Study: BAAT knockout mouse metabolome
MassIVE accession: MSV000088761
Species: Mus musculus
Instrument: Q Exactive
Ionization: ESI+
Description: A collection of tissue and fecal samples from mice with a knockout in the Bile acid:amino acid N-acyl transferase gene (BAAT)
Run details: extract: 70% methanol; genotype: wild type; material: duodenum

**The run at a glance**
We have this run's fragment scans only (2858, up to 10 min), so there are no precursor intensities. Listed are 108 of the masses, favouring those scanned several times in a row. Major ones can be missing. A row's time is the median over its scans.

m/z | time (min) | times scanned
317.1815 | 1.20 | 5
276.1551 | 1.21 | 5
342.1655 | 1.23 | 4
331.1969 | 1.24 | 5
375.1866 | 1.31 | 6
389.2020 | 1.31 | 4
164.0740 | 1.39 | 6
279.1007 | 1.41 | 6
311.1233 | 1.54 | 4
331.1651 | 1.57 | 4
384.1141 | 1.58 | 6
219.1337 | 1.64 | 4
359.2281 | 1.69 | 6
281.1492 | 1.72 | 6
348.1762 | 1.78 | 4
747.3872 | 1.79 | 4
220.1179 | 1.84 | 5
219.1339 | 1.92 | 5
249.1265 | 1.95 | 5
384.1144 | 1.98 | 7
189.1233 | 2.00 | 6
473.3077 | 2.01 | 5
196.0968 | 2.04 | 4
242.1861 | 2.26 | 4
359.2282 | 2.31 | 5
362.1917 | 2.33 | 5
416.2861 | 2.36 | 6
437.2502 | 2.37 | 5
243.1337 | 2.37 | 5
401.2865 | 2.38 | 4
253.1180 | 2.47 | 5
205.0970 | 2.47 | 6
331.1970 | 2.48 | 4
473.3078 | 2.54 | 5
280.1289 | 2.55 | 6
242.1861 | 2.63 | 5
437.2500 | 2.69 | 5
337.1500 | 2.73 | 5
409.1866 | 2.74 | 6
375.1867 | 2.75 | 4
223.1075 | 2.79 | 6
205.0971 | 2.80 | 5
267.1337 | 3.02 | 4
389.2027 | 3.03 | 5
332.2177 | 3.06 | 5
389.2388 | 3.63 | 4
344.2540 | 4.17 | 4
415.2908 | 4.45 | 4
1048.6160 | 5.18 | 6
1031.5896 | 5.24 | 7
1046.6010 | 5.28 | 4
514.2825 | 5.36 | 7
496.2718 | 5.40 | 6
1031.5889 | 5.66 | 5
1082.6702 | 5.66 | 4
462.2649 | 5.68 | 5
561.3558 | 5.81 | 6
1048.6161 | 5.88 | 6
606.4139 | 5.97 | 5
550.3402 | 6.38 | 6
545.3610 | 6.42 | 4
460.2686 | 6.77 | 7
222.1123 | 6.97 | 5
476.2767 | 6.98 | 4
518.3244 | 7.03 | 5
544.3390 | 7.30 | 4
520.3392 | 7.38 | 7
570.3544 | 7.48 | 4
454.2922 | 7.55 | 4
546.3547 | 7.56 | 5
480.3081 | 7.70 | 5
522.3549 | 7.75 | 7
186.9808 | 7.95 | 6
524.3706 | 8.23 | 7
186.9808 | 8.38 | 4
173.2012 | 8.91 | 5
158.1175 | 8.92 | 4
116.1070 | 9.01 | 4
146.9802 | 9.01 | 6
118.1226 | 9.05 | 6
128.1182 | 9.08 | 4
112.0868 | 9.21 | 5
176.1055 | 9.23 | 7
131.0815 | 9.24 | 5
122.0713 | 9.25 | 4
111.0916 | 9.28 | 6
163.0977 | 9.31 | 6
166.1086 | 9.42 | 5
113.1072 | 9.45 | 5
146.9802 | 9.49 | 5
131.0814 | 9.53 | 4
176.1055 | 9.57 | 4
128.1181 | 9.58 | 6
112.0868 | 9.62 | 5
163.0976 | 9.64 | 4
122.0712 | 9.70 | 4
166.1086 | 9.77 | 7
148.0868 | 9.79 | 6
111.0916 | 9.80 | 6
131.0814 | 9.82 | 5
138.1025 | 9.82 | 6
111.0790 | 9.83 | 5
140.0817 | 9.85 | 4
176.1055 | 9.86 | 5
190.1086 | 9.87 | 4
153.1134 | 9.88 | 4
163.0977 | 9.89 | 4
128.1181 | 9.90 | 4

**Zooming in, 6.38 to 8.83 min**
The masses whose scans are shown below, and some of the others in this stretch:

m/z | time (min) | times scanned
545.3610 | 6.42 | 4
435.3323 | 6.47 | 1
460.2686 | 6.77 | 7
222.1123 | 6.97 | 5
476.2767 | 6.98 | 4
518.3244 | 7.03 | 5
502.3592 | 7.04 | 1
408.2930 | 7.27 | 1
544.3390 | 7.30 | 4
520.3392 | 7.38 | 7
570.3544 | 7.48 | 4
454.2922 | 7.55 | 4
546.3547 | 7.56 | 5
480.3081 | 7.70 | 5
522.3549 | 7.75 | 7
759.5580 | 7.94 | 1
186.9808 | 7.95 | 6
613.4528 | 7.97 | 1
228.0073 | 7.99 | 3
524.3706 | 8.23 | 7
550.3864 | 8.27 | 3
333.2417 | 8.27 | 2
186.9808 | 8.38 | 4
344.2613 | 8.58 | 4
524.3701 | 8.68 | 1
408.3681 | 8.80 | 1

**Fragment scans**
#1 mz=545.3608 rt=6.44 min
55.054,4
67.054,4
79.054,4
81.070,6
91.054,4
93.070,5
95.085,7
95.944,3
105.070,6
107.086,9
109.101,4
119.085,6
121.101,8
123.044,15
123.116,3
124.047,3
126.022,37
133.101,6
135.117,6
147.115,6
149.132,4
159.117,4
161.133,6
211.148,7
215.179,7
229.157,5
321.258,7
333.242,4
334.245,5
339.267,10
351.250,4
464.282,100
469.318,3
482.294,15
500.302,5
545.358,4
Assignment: Ion formula C28H53N2O6S+; adduct and structure open. Class: Steroids and steroid derivatives.
Peak assignments:
- 545.358 C28H53N2O6S+ (precursor)
- 500.302 C26H46NO6S+
- 482.294 C26H44NO5S+
- 464.282 C26H42NO4S+
- 321.258 C16H37N2O2S+
- 215.179 C16H23+
- 211.148 C16H19+
- 161.133 C12H17+
- 149.132 C11H17+
- 135.117 C10H15+
- 133.101 C10H13+
- 126.022 C2H8NO3S+
- 123.044 C7H7O2+
- 121.101 C9H13+
- 119.085 C9H11+
- 107.086 C8H11+
- 105.070 C8H9+
- 95.085 C7H11+
- 93.070 C7H9+
- 81.070 C6H9+
- 79.054 C6H7+
- 55.054 C4H7+

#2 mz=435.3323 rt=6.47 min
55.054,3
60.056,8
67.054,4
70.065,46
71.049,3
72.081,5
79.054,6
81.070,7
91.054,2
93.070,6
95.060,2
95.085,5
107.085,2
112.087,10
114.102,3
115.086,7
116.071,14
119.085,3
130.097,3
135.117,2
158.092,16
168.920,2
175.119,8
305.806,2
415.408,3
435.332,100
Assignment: Likely formula C24H42N4O3 ([M+H]+, ion C24H43N4O3+).
Peak assignments:
- 435.332 C24H43N4O3+ (precursor)
- 175.119 C6H15N4O2+
- 158.092 C6H12N3O2+
- 135.117 C10H15+
- 130.097 C5H12N3O+
- 119.085 C9H11+
- 116.071 C5H10NO2+
- 115.086 C5H11N2O+
- 114.102 C5H12N3+
- 112.087 C5H10N3+
- 107.085 C8H11+
- 95.085 C7H11+
- 95.060 C5H7N2+
- 93.070 C7H9+
- 91.054 C7H7+
- 81.070 C6H9+
- 79.054 C6H7+
- 72.081 C4H10N+
- 71.049 C4H7O+
- 70.065 C4H8N+
- 67.054 C5H7+
- 55.054 C4H7+

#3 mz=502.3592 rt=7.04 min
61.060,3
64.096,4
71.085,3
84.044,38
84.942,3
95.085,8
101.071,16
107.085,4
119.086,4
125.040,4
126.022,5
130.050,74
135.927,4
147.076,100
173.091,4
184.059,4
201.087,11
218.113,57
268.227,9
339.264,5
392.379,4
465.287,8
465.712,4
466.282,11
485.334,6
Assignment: Likely formula C24H44N4O6 ([M+NH4]+, ion C24H48N5O6+).
Structure candidates for C24H44N4O6 [M+NH4]+, most likely first:
- CCCCCCCCCCCCCC(=O)NCC(=O)NC(C)C(=O)NC(CCC(N)=O)C(=O)O (0.21)
- other (0.79)
Peak assignments:
- 485.334 C24H45N4O6+
- 339.264 C19H35N2O3+
- 268.227 C16H30NO2+
- 218.113 C8H16N3O4+
- 201.087 C8H13N2O4+
- 147.076 C5H11N2O3+
- 130.050 C5H8NO3+
- 119.086 C9H11+
- 107.085 C8H11+
- 101.071 C4H9N2O+
- 95.085 C7H11+
- 84.044 C4H6NO+

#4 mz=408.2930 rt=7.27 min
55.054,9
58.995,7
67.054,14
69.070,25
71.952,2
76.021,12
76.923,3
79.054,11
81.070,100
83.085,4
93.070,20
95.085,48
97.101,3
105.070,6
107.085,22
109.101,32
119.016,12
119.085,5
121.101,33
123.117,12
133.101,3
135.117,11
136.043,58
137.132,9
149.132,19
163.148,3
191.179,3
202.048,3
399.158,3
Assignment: Likely formula C24H41NO2S ([M+H]+, ion C24H42NO2S+). This scan alone may not settle the call.
Structure candidates for C24H41NO2S [M+H]+, most likely first:
- COC(=O)C(N)CSCC=C(C)CCC=C(C)CCC=C(C)CCC=C(C)C (0.28)
- COC(=O)C(CS)NCC=C(C)CCC=C(C)CCC=C(C)CCC=C(C)C (0.03)
- COC(=O)C(N)CSC(C=C(C)CCC=C(C)C)CC=C(C)CCC=C(C)C (0.03)
- other (0.66)
Peak assignments:
- 149.132 C11H17+
- 137.132 C10H17+
- 136.043 C4H10NO2S+
- 135.117 C10H15+
- 123.117 C9H15+
- 121.101 C9H13+
- 119.085 C9H11+
- 119.016 C4H7O2S+
- 109.101 C8H13+
- 107.085 C8H11+
- 105.070 C8H9+
- 95.085 C7H11+
- 93.070 C7H9+
- 83.085 C6H11+
- 81.070 C6H9+
- 79.054 C6H7+
- 76.021 C2H6NS+
- 69.070 C5H9+
- 67.054 C5H7+
- 58.995 C2H3S+
- 55.054 C4H7+

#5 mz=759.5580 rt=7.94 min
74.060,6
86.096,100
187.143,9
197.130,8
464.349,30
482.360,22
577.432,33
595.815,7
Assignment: Small ions: 86.096 C5H12N+, 74.060 C3H8NO+. Often a marker: 86.096 (leucine or isoleucine immonium); isomers are possible.

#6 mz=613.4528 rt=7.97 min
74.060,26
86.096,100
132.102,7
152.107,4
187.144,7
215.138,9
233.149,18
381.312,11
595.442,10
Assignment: Likely formula C32H60N4O7 ([M+H]+, ion C32H61N4O7+).
Peak assignments:
- 595.442 C32H59N4O6+
- 381.312 C22H41N2O3+
- 233.149 C10H21N2O4+
- 215.138 C10H19N2O3+
- 187.144 C9H19N2O2+
- 152.107 C9H14NO+
- 132.102 C6H14NO2+
- 86.096 C5H12N+
- 74.060 C3H8NO+

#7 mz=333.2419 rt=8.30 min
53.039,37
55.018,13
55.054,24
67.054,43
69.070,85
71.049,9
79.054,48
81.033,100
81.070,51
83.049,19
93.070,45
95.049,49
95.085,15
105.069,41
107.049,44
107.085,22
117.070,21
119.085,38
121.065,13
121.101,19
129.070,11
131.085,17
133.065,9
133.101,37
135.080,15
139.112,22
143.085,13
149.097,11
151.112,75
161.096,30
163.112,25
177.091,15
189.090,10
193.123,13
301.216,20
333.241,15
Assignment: Ion formula C21H33O3+; adduct and structure open.
Peak assignments:
- 333.241 C21H33O3+ (precursor)
- 301.216 C20H29O2+
- 193.123 C12H17O2+
- 189.090 C12H13O2+
- 177.091 C11H13O2+
- 163.112 C11H15O+
- 161.096 C11H13O+
- 151.112 C10H15O+
- 149.097 C10H13O+
- 143.085 C11H11+
- 139.112 C9H15O+
- 135.080 C9H11O+
- 133.101 C10H13+
- 133.065 C9H9O+
- 131.085 C10H11+
- 129.070 C10H9+
- 121.101 C9H13+
- 121.065 C8H9O+
- 119.085 C9H11+
- 117.070 C9H9+
- 107.085 C8H11+
- 107.049 C7H7O+
- 105.069 C8H9+
- 95.085 C7H11+
- 95.049 C6H7O+
- 93.070 C7H9+
- 83.049 C5H7O+
- 81.070 C6H9+
- 81.033 C5H5O+
- 79.054 C6H7+
- 71.049 C4H7O+
- 69.070 C5H9+
- 67.054 C5H7+
- 55.054 C4H7+
- 55.018 C3H3O+
- 53.039 C4H5+

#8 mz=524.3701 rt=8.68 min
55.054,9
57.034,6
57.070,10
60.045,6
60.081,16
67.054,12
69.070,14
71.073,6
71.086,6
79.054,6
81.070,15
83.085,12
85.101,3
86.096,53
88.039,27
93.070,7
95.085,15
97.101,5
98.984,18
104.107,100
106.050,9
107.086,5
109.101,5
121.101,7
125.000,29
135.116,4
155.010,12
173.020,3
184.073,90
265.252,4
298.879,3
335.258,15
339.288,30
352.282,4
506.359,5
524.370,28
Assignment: lysophosphatidylcholine; LPC 18:0; C26H54NO7P; [M+H]+. The spectrum gives chain length, not branching or attachment site.
Peak assignments:
- 524.370 C26H55NO7P+ (precursor)
- 506.359 C26H53NO6P+
- 339.288 C21H39O3+
- 184.073 C5H15NO4P+
- 155.010 C3H8O5P+
- 125.000 C2H6O4P+
- 121.101 C9H13+
- 109.101 C8H13+
- 107.086 C8H11+
- 106.050 C3H8NO3+
- 104.107 C5H14NO+
- 98.984 H4O4P+
- 97.101 C7H13+
- 95.085 C7H11+
- 93.070 C7H9+
- 88.039 C3H6NO2+
- 86.096 C5H12N+
- 83.085 C6H11+
- 81.070 C6H9+
- 79.054 C6H7+
- 71.086 C5H11+
- 69.070 C5H9+
- 67.054 C5H7+
- 60.081 C3H10N+
- 60.045 C2H6NO+
- 57.070 C4H9+
- 57.034 C3H5O+
- 55.054 C4H7+

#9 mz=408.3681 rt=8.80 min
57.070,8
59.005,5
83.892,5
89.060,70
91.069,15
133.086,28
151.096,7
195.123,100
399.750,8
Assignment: Likely formula C22H46O5 ([M+NH4]+, ion C22H50NO5+).
Structure candidates for C22H46O5 [M+NH4]+, most likely first:
- 2-[2-[2-(2-tetradecoxyethoxy)ethoxy]ethoxy]ethanol, CCCCCCCCCCCCCCOCCOCCOCCOCCO (0.30)
- CCCCCCCCCCCCC(C)OCCOCCOCCOCCO (in silico) (0.03)
- other (0.67)
Peak assignments:
- 195.123 C8H19O5+
- 151.096 C6H15O4+
- 57.070 C4H9+

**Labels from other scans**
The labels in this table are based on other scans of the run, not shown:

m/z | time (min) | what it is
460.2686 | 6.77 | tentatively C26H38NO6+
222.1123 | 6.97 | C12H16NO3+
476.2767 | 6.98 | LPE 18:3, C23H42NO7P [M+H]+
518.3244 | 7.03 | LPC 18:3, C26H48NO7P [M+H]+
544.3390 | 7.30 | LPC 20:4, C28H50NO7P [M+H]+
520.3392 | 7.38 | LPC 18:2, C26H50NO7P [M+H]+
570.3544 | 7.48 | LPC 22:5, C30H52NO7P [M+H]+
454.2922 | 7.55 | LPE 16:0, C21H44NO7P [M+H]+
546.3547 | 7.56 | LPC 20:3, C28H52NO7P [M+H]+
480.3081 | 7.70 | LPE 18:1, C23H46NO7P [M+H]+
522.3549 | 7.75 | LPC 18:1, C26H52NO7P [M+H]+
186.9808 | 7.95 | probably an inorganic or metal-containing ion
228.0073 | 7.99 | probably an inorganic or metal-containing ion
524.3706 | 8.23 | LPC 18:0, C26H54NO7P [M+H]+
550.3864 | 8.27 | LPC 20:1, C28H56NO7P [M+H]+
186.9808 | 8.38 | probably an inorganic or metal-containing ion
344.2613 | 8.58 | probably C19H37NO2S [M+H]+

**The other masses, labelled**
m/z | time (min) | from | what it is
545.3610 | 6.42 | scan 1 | C28H53N2O6S+
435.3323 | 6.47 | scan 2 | probably C24H42N4O3 [M+H]+
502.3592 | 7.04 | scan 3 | probably C24H44N4O6 [M+NH4]+
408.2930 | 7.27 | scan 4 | probably C24H41NO2S [M+H]+
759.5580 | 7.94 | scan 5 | no label
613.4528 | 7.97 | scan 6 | probably C32H60N4O7 [M+H]+
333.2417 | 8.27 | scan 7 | C21H33O3+
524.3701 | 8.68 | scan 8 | LPC 18:0, C26H54NO7P [M+H]+
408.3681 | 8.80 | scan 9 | probably C22H46O5 [M+NH4]+